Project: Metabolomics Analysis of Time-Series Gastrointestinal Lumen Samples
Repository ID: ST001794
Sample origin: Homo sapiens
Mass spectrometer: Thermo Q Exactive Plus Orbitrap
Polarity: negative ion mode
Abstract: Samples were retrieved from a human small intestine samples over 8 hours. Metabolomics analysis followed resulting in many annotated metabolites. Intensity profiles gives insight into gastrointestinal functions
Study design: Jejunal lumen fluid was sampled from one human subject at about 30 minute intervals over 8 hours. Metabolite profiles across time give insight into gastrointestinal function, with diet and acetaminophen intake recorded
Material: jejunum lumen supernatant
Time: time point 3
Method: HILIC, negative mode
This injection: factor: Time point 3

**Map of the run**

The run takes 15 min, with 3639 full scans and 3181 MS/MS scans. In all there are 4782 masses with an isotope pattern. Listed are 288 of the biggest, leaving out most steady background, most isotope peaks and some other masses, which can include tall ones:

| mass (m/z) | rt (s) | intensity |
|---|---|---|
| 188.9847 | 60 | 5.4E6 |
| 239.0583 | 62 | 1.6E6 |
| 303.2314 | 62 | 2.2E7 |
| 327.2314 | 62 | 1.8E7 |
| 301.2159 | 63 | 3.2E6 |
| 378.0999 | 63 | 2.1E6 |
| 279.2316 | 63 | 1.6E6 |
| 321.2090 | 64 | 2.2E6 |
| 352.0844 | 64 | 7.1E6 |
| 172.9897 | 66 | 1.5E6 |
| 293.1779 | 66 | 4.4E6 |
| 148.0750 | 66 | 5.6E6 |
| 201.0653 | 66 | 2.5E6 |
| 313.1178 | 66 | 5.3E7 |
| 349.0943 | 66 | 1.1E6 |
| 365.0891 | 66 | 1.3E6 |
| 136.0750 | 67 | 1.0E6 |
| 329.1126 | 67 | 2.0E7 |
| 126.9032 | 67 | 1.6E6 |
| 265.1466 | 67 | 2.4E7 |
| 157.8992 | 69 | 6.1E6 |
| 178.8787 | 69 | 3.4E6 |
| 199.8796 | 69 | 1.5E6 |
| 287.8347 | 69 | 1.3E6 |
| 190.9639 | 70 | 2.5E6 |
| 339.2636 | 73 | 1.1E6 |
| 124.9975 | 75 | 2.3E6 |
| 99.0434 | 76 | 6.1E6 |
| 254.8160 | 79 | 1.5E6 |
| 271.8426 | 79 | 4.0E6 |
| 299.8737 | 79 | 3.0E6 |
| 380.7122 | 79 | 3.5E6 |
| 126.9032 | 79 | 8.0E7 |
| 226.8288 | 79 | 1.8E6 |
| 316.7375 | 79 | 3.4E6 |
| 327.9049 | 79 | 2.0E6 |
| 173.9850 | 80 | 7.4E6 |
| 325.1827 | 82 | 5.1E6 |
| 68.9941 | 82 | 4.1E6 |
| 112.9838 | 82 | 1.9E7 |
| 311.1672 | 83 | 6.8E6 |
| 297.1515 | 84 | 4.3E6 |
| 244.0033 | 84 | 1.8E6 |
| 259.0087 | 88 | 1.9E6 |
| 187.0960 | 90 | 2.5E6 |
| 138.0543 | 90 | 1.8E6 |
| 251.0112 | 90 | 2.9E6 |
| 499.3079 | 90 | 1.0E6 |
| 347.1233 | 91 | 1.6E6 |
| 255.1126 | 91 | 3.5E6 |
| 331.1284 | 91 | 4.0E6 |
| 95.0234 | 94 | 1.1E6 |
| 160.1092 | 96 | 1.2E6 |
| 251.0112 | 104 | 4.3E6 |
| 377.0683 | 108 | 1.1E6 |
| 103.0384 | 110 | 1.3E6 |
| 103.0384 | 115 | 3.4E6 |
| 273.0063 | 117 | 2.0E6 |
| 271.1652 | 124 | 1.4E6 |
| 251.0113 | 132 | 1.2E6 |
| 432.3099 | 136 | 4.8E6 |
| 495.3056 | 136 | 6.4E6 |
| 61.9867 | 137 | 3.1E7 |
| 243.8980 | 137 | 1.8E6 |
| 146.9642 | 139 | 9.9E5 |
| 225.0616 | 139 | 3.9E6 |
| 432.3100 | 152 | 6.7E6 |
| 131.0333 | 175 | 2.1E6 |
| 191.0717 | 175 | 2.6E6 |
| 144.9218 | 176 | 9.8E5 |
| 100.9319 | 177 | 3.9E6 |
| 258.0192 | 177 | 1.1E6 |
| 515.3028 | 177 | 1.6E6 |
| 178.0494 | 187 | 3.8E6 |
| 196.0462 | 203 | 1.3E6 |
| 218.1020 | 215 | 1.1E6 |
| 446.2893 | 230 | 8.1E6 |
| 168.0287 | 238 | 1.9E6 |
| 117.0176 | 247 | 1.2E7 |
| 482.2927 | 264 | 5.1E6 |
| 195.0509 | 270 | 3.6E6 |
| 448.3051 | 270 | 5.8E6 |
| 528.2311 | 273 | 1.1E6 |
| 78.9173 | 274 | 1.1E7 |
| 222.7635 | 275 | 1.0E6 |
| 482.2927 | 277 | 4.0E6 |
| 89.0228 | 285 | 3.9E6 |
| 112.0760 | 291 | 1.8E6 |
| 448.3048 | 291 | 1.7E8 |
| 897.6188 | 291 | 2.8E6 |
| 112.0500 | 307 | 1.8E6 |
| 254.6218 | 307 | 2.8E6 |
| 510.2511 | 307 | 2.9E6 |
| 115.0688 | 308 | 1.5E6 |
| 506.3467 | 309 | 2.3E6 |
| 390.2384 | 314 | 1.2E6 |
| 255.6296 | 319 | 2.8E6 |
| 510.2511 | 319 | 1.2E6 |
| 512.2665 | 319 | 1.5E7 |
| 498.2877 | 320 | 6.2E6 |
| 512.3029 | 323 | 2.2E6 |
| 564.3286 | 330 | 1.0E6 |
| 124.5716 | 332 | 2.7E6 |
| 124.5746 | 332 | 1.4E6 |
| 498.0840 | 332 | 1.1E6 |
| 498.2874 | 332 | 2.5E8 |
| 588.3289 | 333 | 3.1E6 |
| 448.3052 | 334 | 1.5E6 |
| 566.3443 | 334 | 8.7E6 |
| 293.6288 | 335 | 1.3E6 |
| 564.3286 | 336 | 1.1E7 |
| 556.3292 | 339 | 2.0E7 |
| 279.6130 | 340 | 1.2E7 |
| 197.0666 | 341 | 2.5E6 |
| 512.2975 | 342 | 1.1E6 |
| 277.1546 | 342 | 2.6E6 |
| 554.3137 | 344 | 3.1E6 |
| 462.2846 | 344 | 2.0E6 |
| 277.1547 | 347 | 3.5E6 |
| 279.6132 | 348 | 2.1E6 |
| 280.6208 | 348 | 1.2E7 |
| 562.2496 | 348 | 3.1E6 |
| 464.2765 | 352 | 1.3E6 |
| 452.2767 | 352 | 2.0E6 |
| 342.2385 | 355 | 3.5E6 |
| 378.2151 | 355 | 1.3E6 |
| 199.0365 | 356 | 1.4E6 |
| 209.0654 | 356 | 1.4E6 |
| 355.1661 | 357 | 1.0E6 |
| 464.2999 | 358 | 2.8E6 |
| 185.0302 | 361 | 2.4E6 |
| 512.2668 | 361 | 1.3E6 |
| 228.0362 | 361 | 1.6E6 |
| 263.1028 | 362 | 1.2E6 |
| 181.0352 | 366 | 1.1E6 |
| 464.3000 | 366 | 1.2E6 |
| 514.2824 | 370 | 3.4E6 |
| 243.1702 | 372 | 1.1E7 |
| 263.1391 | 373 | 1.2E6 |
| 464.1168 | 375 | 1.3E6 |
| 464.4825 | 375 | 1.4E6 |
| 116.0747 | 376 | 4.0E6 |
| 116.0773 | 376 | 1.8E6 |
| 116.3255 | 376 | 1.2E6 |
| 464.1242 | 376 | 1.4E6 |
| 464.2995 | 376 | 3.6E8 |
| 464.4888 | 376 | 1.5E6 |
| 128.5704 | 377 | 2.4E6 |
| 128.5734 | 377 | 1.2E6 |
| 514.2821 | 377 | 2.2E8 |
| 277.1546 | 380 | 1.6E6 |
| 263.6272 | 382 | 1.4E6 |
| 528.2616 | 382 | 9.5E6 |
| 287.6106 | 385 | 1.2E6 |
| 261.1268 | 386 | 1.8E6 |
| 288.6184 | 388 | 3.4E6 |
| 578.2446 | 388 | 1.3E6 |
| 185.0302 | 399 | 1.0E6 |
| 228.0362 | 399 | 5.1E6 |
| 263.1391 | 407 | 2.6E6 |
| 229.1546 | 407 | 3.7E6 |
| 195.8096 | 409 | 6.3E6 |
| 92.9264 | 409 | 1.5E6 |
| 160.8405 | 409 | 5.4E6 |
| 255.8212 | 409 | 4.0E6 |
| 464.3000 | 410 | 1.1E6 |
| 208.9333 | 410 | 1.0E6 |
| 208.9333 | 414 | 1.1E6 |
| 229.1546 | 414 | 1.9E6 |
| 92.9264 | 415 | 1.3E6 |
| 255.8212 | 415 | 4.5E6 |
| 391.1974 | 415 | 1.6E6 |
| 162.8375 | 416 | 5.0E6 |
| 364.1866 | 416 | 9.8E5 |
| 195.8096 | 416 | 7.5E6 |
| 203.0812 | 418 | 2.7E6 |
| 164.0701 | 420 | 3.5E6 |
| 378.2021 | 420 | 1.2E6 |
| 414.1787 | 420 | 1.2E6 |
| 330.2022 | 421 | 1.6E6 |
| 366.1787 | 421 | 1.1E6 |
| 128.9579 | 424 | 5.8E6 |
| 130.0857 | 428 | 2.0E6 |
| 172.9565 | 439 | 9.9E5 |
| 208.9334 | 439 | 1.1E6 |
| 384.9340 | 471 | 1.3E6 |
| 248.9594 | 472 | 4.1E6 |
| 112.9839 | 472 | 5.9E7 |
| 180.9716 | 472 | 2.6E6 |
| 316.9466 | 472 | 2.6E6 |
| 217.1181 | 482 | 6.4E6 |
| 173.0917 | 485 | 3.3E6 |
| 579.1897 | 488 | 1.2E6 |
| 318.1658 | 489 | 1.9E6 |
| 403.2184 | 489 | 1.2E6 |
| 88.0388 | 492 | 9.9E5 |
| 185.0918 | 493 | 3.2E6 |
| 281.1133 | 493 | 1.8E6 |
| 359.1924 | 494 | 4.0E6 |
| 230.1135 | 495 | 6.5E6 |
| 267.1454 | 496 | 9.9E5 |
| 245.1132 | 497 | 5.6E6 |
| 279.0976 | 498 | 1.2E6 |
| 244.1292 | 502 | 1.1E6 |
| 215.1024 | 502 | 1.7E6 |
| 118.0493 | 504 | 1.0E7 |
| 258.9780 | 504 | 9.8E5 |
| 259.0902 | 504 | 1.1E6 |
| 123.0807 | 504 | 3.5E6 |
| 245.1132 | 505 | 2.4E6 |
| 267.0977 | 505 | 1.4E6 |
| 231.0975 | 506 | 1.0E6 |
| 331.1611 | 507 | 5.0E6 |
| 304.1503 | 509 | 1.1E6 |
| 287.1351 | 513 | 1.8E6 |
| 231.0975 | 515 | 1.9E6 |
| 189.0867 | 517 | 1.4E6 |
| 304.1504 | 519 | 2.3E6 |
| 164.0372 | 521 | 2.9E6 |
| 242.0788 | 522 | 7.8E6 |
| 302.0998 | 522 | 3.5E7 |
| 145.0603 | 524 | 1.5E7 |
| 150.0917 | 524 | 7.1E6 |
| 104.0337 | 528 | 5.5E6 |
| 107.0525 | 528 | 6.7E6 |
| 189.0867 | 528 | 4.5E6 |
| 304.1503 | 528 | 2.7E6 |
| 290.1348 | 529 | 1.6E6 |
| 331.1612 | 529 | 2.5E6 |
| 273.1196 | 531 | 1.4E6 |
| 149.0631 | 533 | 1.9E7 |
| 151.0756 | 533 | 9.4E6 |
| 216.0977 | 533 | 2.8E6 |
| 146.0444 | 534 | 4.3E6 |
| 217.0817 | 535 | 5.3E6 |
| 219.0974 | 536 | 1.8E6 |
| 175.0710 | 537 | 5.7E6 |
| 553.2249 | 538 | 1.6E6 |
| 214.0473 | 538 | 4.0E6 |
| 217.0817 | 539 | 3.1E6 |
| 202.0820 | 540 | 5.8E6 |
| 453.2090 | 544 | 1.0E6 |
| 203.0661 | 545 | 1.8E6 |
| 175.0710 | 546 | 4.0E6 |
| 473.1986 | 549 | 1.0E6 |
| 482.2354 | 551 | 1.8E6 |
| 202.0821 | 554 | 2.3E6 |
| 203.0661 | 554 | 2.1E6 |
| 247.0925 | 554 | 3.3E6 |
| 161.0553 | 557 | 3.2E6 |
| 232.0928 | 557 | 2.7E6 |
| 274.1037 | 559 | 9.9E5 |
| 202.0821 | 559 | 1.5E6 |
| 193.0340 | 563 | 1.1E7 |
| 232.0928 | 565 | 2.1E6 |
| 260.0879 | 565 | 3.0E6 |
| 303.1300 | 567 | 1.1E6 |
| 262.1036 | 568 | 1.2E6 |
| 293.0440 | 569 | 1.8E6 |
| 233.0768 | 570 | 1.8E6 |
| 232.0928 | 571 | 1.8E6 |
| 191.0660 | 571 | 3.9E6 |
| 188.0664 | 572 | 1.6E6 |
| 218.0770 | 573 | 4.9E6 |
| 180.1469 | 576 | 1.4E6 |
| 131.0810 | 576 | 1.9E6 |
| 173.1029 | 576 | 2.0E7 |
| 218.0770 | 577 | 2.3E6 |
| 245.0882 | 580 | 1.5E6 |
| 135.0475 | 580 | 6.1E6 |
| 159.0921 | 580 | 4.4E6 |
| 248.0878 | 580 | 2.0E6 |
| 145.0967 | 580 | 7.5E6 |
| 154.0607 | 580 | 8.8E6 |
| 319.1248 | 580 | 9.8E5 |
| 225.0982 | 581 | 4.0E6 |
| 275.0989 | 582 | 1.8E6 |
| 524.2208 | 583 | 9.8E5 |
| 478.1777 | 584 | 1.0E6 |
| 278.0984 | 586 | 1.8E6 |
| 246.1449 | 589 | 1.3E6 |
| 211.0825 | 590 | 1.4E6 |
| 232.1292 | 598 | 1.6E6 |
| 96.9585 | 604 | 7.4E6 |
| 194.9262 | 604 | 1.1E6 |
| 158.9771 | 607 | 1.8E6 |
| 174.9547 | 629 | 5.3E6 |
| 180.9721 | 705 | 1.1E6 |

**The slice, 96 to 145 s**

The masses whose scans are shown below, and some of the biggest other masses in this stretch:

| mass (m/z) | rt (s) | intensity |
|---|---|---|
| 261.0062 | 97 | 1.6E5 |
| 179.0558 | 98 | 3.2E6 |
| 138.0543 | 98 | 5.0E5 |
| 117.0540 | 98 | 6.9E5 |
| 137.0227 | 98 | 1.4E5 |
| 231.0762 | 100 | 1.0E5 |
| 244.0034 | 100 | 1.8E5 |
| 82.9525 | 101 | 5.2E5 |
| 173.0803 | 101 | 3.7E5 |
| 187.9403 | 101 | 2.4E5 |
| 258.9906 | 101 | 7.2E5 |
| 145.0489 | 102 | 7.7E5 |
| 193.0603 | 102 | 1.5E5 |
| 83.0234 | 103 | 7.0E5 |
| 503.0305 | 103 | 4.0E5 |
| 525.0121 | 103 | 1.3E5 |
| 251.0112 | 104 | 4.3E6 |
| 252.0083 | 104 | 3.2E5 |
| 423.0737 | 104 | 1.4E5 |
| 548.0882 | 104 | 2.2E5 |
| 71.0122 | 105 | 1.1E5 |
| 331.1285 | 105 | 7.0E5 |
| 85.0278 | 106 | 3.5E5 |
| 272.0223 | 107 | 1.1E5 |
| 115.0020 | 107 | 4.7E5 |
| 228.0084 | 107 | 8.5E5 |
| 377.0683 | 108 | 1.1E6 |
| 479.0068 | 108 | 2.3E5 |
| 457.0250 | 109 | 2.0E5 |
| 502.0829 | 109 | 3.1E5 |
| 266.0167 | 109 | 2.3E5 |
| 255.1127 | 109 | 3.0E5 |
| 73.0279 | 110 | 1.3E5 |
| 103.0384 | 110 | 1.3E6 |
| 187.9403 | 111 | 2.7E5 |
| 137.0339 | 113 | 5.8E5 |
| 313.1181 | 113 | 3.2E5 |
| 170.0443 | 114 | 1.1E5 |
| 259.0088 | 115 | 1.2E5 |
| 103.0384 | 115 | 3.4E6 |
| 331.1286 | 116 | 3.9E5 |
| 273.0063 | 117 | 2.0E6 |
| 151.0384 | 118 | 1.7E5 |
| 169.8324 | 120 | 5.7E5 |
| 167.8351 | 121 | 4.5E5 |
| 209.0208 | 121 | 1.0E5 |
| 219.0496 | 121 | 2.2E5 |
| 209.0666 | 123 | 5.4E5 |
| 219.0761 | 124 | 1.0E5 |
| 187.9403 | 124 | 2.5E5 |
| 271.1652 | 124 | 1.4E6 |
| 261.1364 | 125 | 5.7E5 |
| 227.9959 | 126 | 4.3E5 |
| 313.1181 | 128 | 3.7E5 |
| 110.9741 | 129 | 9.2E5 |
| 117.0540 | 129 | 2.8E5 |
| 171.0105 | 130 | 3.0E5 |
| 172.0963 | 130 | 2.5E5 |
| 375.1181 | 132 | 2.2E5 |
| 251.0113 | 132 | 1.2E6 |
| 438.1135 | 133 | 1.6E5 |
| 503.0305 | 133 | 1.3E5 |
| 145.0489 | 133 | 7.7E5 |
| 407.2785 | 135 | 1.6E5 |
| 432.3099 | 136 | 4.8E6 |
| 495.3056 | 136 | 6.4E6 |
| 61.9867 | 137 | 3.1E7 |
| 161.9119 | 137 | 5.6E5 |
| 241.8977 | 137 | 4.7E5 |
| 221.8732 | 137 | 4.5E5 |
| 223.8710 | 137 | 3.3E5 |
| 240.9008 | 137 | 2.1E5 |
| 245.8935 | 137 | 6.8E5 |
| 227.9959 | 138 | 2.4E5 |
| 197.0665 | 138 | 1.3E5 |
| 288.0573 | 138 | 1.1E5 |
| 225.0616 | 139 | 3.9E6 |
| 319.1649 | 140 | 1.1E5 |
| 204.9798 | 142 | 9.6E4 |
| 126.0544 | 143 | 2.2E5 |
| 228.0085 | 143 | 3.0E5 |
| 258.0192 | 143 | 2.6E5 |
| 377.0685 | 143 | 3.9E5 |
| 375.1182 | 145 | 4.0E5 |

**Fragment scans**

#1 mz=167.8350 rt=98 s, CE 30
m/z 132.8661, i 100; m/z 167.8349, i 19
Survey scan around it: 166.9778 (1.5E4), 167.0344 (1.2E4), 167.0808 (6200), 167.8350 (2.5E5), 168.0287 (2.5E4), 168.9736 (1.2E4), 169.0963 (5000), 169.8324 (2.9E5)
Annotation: Likely inorganic or metal-containing ion.

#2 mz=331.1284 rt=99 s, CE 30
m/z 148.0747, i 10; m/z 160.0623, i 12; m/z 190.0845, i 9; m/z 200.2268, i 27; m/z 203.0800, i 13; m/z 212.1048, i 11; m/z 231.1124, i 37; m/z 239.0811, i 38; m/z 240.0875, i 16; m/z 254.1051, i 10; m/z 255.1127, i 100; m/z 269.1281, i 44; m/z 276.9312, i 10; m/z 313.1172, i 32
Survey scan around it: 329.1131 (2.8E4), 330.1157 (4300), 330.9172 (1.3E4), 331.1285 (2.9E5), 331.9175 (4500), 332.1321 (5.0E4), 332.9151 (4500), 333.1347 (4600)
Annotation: Likely formula C17H20N2O5 ([M-H]-, ion C17H19N2O5-). A better scan would help confirm this.
Assigned peaks: 148.0747 C9H10NO-; 160.0623 C9H8N2O-•; 190.0845 C11H12NO2-; 203.0800 C11H11N2O2-; 212.1048 C14H14NO-; 231.1124 C13H15N2O2-; 239.0811 C14H11N2O2- (C3H8O3 lost); 240.0875 C14H12N2O2-•; 255.1127 C15H15N2O2- (C2H4O3 lost); 269.1281 C16H17N2O2- (CH2O3 lost); 313.1172 C17H17N2O4- (H2O lost)

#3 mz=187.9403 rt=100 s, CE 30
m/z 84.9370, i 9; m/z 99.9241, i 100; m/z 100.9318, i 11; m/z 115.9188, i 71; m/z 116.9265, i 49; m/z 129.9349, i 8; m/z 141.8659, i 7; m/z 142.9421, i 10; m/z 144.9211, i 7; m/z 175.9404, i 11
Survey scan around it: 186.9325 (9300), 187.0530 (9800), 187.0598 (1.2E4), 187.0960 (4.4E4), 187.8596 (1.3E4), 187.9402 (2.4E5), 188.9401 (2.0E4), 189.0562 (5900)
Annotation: Likely inorganic or metal-containing ion.

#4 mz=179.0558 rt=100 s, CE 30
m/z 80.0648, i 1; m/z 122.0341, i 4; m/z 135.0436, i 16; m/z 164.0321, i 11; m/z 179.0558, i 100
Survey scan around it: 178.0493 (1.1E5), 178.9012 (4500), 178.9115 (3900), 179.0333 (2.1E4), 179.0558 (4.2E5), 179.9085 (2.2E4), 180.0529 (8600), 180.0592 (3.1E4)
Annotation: Likely formula C7H8N4O2 ([M-H]-, ion C7H7N4O2-).
Assigned peaks: 122.0341 C5H4N3O- (C2H3NO lost); 135.0436 C6H5N3O-•; 164.0321 C6H4N4O2-•; 179.0558 C7H7N4O2- precursor
Structure candidates for C7H8N4O2 [M-H]-, most likely first: 0.23 Theophylline, Cn1c(=O)c2[nH]cnc2n(C)c1=O; 0.08 1,9-dimethyl-7H-purine-6,8-dione, Cn1cnc2c([nH]c(=O)n2C)c1=O; 0.06 Paraxanthine, Cn1c(O)nc2ncn(C)c2c1=O; 0.04 1,7-dimethyl-9H-purine-6,8-dione, Cn1cnc2[nH]c(=O)n(C)c2c1=O; 0.59 not listed

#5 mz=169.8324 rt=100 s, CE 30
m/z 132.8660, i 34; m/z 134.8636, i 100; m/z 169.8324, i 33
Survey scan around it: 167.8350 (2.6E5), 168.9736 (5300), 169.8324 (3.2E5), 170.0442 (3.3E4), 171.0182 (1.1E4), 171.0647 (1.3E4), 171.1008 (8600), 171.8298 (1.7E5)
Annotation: Likely inorganic or metal-containing ion. A better scan would help confirm this.

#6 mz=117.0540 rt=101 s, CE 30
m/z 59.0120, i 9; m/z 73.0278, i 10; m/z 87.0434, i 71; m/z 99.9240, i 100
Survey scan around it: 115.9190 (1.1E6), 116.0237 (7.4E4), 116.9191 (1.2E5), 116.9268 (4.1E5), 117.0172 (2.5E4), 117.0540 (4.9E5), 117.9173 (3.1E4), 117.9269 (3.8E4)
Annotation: Composition C5H9O3-; not identified further. The spectrum may be mixed.

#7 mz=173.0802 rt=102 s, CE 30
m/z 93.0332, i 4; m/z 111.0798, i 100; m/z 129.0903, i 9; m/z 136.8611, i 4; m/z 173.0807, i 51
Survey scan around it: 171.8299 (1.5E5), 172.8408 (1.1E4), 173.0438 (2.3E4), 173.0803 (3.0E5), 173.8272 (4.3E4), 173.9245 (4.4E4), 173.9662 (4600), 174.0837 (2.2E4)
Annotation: Likely Suberic acid, O=C(O)CCCCCCC(=O)O (C8H14O4, [M-H]-).
Assigned peaks: 93.0332 C6H5O-; 111.0798 C7H11O- (CH2O3 lost); 129.0903 C7H13O2- (CO2 lost); 173.0807 C8H13O4- precursor
Structure candidates for C8H14O4 [M-H]-, most likely first: 0.82 Suberic acid, O=C(O)CCCCCCC(=O)O; 0.18 not listed

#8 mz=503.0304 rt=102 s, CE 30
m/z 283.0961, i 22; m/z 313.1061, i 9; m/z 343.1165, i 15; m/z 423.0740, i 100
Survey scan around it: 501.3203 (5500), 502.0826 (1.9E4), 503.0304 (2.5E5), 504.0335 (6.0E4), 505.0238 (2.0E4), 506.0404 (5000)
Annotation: Likely formula C19H20O12S2 ([M-H]-, ion C19H19O12S2-).
Assigned peaks: 313.1061 C18H17O5-; 423.0740 C19H19O9S- (SO3 lost)
Structure candidates for C19H20O12S2 [M-H]-, most likely first: 0.07 COc1cc(C2OCC3C(c4ccc(OS(=O)(=O)O)c(O)c4)OCC23)ccc1OS(=O)(=O)O (in silico); 0.06 COc1cc(C2OCC3C(c4ccc(O)c(OS(=O)(=O)O)c4)OCC23)ccc1OS(=O)(=O)O (in silico); 0.03 COc1cc(C2OCC3C(c4ccc(OS(=O)(=O)O)c(OS(=O)(=O)O)c4)OCC23)ccc1O (in silico); 0.84 not listed

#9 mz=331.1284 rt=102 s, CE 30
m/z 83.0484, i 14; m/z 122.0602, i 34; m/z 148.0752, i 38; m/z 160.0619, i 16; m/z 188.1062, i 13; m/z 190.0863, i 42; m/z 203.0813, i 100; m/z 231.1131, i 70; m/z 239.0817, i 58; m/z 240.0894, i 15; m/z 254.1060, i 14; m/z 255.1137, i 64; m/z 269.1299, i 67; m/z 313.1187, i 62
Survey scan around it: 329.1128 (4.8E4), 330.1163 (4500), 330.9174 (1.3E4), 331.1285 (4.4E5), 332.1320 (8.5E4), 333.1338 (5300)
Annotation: Likely formula C17H20N2O5 ([M-H]-, ion C17H19N2O5-).
Assigned peaks: 83.0484 C5H7O-; 122.0602 C7H8NO-; 148.0752 C9H10NO-; 160.0619 C9H8N2O-•; 188.1062 C12H14NO-; 190.0863 C11H12NO2-; 203.0813 C11H11N2O2-; 231.1131 C13H15N2O2-; 239.0817 C14H11N2O2- (C3H8O3 lost); 240.0894 C14H12N2O2-•

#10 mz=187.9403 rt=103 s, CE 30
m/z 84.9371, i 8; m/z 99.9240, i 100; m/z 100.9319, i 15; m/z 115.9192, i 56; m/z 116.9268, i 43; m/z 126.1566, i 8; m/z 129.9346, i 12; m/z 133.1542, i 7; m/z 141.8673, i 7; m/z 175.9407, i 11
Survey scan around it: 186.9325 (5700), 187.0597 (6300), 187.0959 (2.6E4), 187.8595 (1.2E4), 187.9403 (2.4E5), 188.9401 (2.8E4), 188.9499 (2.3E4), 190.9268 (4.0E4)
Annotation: Likely inorganic or metal-containing ion.

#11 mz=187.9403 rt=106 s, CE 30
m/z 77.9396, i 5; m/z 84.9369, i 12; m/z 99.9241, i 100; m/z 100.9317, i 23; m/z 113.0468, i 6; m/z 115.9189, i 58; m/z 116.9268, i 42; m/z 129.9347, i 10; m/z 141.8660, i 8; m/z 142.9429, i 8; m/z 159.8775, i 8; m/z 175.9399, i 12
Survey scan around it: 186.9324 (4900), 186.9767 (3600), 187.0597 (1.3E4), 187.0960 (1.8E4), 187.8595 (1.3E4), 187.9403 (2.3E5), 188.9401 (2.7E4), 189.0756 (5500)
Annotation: Likely inorganic or metal-containing ion.

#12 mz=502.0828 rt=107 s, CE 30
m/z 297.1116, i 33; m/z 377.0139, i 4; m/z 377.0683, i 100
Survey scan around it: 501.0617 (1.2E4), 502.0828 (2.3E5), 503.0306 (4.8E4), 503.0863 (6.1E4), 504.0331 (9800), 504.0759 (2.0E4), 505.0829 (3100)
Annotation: Candidate ion formulas, none certain: C20H24NO10S2- 0.26.

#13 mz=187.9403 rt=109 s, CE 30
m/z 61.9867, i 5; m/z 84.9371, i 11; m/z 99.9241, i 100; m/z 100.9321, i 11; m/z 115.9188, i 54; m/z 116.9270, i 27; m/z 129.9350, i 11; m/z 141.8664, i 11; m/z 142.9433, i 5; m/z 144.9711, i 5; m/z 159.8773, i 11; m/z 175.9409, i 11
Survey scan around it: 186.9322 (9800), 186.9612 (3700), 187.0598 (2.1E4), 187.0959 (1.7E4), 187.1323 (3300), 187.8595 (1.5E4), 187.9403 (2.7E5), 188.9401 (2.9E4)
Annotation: Likely inorganic or metal-containing ion.

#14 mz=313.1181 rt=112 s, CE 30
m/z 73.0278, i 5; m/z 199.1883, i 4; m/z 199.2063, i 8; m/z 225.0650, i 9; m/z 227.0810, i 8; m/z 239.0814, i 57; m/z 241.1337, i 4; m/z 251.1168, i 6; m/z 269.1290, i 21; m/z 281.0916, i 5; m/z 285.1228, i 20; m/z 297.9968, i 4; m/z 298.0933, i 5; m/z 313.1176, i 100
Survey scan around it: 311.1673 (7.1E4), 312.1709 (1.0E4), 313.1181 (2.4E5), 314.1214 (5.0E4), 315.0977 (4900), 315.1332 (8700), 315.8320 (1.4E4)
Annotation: Mass differences fit CO to 285.1228.

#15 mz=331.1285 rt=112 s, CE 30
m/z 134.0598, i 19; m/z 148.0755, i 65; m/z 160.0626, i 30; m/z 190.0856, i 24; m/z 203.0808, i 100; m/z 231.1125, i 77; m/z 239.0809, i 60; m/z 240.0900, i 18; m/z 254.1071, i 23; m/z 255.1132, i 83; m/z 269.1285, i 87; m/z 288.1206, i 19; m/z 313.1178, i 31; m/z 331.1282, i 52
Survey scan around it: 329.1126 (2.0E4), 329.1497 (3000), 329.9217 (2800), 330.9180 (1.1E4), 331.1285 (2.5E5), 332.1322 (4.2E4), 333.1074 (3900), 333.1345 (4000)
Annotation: Likely formula C17H20N2O5 ([M-H]-, ion C17H19N2O5-). A better scan would help confirm this.
Assigned peaks: 134.0598 C8H8NO-; 148.0755 C9H10NO-; 160.0626 C9H8N2O-•; 190.0856 C11H12NO2-; 203.0808 C11H11N2O2-; 231.1125 C13H15N2O2-; 239.0809 C14H11N2O2- (C3H8O3 lost); 255.1132 C15H15N2O2- (C2H4O3 lost); 269.1285 C16H17N2O2- (CH2O3 lost); 288.1206 C16H18NO4- (HNCO lost); 313.1178 C17H17N2O4- (H2O lost); 331.1282 C17H19N2O5- precursor

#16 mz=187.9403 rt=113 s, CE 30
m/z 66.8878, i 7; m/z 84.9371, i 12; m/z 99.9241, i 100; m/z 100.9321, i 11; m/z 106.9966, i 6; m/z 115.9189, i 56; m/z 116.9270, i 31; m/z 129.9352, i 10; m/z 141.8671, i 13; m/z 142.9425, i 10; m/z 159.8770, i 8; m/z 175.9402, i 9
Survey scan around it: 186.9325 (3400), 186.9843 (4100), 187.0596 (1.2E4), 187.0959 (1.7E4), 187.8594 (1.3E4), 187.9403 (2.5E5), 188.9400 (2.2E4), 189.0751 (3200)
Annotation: Likely inorganic or metal-containing ion.

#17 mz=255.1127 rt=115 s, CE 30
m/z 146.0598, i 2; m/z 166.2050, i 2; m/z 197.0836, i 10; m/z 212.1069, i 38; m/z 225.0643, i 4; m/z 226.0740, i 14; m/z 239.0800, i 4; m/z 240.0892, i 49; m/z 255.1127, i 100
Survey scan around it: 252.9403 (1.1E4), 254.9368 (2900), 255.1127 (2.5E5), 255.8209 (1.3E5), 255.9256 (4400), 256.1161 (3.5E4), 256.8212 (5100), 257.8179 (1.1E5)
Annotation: Composition C15H15N2O2-; not identified further.
Assigned peaks: 146.0598 C9H8NO-; 197.0836 C13H11NO-•; 212.1069 C14H14NO- (HNCO lost); 225.0643 C13H9N2O2- (C2H6 lost); 226.0740 C13H10N2O2-•; 239.0800 C14H11N2O2- (CH4 lost); 240.0892 C14H12N2O2-•; 255.1127 C15H15N2O2- precursor

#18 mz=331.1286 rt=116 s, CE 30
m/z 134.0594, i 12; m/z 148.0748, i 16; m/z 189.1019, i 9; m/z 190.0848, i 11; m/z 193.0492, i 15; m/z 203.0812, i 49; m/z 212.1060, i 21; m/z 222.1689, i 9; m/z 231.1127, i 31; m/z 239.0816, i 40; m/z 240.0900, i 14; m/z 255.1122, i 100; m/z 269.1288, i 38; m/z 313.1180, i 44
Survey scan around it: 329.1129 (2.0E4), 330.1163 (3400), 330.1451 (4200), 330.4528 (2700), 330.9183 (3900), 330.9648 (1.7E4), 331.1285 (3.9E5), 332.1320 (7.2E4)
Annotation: Likely formula C17H20N2O5 ([M-H]-, ion C17H19N2O5-). A better scan would help confirm this.
Assigned peaks: 134.0594 C8H8NO-; 148.0748 C9H10NO-; 189.1019 C11H13N2O-; 190.0848 C11H12NO2-; 193.0492 C10H9O4-; 203.0812 C11H11N2O2-; 212.1060 C14H14NO-; 231.1127 C13H15N2O2-; 239.0816 C14H11N2O2- (C3H8O3 lost); 255.1122 C15H15N2O2- (C2H4O3 lost); 269.1288 C16H17N2O2- (CH2O3 lost); 313.1180 C17H17N2O4- (H2O lost)

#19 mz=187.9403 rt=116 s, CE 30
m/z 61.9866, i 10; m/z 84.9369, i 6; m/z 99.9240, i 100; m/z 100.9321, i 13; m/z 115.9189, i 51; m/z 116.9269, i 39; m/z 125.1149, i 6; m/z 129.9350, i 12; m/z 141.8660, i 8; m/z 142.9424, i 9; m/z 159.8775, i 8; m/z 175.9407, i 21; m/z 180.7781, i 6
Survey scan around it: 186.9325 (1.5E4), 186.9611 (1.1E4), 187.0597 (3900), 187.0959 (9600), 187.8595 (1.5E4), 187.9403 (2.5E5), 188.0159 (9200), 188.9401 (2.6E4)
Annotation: Likely inorganic or metal-containing ion.

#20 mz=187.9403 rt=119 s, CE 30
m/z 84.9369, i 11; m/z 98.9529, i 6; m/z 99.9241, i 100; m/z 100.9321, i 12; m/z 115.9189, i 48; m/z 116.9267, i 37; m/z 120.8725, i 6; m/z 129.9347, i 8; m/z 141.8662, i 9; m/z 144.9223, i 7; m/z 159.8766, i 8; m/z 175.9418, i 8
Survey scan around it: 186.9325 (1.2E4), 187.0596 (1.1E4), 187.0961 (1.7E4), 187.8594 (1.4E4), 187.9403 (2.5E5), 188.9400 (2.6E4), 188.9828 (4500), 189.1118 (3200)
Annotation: Likely inorganic or metal-containing ion.

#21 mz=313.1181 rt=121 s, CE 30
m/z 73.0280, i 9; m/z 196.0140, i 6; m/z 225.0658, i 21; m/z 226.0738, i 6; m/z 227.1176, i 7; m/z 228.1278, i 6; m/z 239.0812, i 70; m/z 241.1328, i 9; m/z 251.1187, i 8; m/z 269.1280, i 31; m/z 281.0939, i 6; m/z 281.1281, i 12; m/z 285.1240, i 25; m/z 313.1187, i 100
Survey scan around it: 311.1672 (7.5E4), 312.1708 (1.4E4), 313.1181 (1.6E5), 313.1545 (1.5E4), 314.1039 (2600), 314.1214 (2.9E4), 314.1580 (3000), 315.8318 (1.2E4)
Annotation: Mass differences fit CO2 to 269.1280. Candidate ion formulas, none certain: C15H22O5P- 0.50. If right, neutral C15H23O5P, [M-H]-. Under C15H22O5P-: assigned ions: 285.1240 C14H22O4P-, 281.0939 C14H18O4P-, 269.1280 C14H22O3P-, 239.0812 C12H16O3P-, 225.0658 C11H14O3P-, 73.0280 C3H5O2-.

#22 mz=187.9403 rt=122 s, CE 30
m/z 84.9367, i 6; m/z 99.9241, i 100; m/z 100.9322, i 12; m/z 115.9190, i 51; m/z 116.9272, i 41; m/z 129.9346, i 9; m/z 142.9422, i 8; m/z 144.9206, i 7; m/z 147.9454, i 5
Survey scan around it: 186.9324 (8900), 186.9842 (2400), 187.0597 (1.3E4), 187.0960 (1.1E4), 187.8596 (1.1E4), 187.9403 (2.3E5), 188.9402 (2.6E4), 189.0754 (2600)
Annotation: Likely inorganic or metal-containing ion.

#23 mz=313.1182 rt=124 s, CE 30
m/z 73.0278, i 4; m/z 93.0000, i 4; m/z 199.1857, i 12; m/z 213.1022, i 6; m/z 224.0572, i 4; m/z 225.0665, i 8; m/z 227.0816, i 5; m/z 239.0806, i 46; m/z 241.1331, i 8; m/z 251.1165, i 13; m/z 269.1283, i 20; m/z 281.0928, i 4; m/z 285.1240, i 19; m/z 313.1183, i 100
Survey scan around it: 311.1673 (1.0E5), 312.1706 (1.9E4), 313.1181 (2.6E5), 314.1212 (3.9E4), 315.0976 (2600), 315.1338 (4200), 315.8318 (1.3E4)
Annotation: Mass differences fit CO2 to 269.1283. Candidate ion formulas, none certain: C15H22O5P- 0.41.

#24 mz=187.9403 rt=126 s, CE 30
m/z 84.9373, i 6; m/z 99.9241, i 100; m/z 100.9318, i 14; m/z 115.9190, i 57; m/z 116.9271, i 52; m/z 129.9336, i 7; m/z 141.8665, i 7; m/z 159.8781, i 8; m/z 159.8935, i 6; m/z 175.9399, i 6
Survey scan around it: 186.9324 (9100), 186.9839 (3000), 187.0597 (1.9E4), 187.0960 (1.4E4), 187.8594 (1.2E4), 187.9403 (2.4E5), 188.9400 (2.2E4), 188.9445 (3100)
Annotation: Likely inorganic or metal-containing ion.

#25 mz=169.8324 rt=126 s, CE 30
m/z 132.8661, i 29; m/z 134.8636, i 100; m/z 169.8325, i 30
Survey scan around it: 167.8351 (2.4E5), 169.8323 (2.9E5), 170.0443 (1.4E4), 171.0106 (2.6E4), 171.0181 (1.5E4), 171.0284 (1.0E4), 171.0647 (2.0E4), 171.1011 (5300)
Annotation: Likely inorganic or metal-containing ion.

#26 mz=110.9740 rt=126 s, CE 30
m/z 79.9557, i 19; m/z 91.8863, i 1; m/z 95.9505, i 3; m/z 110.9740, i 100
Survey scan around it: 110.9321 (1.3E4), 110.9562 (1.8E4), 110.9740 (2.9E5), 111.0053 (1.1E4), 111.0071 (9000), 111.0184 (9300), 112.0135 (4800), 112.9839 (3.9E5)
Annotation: Likely inorganic or metal-containing ion. A better scan would help confirm this.

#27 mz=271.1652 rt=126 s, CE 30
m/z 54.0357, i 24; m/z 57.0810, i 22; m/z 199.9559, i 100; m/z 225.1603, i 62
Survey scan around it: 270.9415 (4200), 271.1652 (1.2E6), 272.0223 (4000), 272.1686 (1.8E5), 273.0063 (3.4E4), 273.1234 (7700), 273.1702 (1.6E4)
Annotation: Tentative composition C13H23N2O4-. Much of the strong signal is not assigned to this ion.

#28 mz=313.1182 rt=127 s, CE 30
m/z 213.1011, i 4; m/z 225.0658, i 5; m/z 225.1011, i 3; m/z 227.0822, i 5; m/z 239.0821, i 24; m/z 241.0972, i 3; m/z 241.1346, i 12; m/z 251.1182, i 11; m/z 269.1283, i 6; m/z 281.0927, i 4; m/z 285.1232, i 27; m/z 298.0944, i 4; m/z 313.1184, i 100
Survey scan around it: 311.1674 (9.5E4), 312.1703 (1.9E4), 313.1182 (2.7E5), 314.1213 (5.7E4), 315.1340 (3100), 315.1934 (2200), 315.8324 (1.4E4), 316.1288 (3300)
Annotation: Mass differences fit CO to 285.1232, CO2 to 269.1283. Candidate ion formulas, none certain: C15H22O5P- 0.59. If right, neutral C15H23O5P, [M-H]-. Under C15H22O5P-: fragment formulas: 285.1232 C14H22O4P-, 281.0927 C14H18O4P-, 269.1283 C14H22O3P-, 241.0972 C12H18O3P-, 239.0821 C12H16O3P-, 227.0822 C11H16O3P-, 225.0658 C11H14O3P-.

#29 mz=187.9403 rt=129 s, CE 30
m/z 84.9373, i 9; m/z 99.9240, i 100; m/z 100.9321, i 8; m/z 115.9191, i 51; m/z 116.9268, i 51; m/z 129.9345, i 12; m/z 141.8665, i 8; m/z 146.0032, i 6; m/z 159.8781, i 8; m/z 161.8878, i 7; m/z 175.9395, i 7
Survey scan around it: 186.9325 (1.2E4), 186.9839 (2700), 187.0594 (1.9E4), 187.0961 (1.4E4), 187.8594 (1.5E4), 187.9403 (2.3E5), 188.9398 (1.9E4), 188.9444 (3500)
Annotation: Likely inorganic or metal-containing ion.

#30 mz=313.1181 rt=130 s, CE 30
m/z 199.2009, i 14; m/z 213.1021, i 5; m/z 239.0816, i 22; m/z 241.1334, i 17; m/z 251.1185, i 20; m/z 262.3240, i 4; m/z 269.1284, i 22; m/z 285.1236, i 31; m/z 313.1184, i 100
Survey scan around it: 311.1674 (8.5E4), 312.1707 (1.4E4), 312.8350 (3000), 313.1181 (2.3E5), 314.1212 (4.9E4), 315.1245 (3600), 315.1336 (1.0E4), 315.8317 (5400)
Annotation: Mass differences fit CO2 to 269.1284. Candidate ion formulas, none certain: C15H22O5P- 0.49.

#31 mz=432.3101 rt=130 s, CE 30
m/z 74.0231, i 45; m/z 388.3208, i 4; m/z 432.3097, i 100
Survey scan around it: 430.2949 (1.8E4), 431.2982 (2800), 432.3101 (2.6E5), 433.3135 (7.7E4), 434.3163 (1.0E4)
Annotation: Tentatively Glycolithocholic acid, CC(CCC(=O)NCC(=O)O)C1CCC2C3CCC4CC(O)CCC4(C)C3CCC12C (C26H43NO4, [M-H]-). Class: Steroids and steroid derivatives.
Assigned peaks: 74.0231 C2H4NO2-; 388.3208 C25H42NO2- (CO2 lost); 432.3097 C26H42NO4- precursor
Structure candidates for C26H43NO4 [M-H]-, most likely first: 0.53 Glycolithocholic acid, CC(CCC(=O)NCC(=O)O)C1CCC2C3CCC4CC(O)CCC4(C)C3CCC12C; 0.04 CC(CC(O)C(=O)NCC(=O)O)C1CCC2C3CCC4CCCCC4(C)C3CCC12C; 0.43 not listed

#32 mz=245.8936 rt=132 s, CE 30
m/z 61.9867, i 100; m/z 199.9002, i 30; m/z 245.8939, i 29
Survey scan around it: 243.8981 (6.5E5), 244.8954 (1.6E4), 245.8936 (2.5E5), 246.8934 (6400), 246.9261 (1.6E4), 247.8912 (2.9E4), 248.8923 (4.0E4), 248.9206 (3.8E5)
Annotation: Likely inorganic or metal-containing ion.

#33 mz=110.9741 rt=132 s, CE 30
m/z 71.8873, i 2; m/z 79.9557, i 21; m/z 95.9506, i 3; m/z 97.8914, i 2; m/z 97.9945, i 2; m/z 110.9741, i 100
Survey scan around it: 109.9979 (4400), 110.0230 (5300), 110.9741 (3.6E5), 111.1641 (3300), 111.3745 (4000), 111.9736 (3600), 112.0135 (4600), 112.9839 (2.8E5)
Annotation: Likely inorganic or metal-containing ion.

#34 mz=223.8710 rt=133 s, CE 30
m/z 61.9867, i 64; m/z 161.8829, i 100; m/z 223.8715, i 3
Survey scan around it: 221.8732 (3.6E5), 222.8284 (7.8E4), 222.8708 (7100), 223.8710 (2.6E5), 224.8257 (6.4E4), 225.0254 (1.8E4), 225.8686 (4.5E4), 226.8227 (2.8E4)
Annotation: Likely inorganic or metal-containing ion.

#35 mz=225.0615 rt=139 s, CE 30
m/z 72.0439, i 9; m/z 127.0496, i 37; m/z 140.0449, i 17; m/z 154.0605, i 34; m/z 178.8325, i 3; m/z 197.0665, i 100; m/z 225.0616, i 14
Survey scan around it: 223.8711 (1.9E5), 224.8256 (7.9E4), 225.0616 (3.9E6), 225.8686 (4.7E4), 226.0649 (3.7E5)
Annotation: Composition C8H9N4O4-; not identified further.
Assigned peaks: 72.0439 C3H6NO-; 127.0496 C5H7N2O2- (C3H2N2O2 lost); 140.0449 C5H6N3O2- (C3H3NO2 lost); 154.0605 C6H8N3O2- (C2HNO2 lost); 197.0665 C7H9N4O3- (CO lost); 225.0616 C8H9N4O4- precursor

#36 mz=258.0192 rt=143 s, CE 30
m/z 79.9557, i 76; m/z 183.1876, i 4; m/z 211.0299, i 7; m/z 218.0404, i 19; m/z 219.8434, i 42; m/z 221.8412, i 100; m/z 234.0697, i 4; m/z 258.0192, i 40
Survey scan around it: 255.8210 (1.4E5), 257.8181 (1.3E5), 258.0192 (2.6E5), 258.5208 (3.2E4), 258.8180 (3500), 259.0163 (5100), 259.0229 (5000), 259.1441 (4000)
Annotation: Likely inorganic or metal-containing ion.

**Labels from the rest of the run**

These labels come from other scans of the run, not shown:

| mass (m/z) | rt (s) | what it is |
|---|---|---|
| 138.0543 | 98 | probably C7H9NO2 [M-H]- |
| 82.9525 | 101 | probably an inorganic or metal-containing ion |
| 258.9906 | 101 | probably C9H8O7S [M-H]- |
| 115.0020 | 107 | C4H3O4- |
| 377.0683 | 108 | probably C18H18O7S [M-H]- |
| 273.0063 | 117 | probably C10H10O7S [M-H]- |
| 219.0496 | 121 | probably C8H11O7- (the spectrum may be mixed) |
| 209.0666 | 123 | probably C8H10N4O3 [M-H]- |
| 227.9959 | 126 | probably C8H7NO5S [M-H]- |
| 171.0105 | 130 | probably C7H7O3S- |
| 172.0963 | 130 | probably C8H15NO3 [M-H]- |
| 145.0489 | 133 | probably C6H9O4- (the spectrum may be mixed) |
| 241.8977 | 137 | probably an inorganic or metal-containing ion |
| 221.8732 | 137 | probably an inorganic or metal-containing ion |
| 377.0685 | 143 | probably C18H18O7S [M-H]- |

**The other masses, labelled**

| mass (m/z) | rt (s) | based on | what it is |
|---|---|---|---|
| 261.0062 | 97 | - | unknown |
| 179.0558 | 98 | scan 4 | probably C7H8N4O2 [M-H]- |
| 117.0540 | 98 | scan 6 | probably C5H9O3- (the spectrum may be mixed) |
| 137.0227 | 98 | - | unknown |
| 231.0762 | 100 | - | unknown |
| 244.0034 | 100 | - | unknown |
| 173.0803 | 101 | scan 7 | likely Suberic acid, C8H14O4 [M-H]- |
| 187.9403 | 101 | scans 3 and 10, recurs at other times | probably an inorganic or metal-containing ion (perhaps background, or a peak's tail) |
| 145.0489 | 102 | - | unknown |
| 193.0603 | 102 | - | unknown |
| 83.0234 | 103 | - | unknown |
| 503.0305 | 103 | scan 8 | probably C19H20O12S2 [M-H]- |
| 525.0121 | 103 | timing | probably [M+Na-2H]- of the molecule that gives 503.0305 (C19H20O12S2) |
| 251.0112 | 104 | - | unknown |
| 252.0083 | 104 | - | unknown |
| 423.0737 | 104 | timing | probably an in-source fragment of the molecule that gives 503.0305 (C19H20O12S2) |
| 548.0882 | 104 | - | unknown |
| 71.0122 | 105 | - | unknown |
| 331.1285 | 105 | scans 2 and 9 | probably C17H20N2O5 [M-H]- |
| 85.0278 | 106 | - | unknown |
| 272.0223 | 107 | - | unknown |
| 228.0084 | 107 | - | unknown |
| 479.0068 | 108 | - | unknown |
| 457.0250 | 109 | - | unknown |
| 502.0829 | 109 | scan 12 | unknown |
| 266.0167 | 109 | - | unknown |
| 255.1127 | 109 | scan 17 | C15H15N2O2- |
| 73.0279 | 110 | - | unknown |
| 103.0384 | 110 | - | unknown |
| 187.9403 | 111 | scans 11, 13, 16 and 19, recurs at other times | probably an inorganic or metal-containing ion (perhaps background, or a peak's tail) |
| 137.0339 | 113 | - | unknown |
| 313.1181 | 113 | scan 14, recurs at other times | unknown (perhaps background, or a peak's tail) |
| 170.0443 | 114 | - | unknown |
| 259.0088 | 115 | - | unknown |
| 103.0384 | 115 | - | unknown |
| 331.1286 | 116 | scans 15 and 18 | probably C17H20N2O5 [M-H]- |
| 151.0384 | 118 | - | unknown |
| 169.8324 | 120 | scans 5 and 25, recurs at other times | probably an inorganic or metal-containing ion (perhaps background, or a peak's tail) |
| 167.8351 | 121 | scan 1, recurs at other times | probably an inorganic or metal-containing ion (perhaps background, or a peak's tail) |
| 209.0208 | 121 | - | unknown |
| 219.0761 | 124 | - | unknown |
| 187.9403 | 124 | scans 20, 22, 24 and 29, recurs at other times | probably an inorganic or metal-containing ion (perhaps background, or a peak's tail) |
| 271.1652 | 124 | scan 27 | tentatively C13H23N2O4- (the spectrum may be mixed) |
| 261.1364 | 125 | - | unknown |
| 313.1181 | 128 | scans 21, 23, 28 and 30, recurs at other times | unknown (perhaps background, or a peak's tail) |
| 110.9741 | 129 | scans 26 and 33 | probably an inorganic or metal-containing ion |
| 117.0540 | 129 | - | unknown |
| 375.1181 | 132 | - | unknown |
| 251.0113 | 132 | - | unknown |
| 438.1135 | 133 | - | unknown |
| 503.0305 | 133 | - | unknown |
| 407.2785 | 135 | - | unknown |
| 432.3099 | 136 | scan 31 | tentatively Glycolithocholic acid, C26H43NO4 [M-H]- |
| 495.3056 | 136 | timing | probably [M+NO3]- of the molecule that gives 432.3099 (tentatively Glycolithocholic acid) |
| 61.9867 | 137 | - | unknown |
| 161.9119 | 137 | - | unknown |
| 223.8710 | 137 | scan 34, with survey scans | probably an isotope peak of 221.8732 |
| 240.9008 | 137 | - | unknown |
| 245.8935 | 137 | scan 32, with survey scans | probably an isotope peak of 243.8980 |
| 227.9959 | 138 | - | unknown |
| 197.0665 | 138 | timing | probably an in-source fragment of the molecule that gives 225.0616 (C8H9N4O4-) |
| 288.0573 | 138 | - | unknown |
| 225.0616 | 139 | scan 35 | C8H9N4O4- |
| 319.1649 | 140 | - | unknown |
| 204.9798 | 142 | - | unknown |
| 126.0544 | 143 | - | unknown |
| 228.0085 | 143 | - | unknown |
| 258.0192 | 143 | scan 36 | probably an inorganic or metal-containing ion |
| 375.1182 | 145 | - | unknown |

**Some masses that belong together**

- At 103 s, 3 masses probably come from one molecule, C19H20O12S2: 503.0305 [M-H]-, 525.0121 [M+Na-2H]- and 423.0737 fragment.
- At 136 s, 2 masses probably come from one molecule, tentatively Glycolithocholic acid (C26H43NO4): 432.3099 [M-H]- and 495.3056 [M+NO3]-.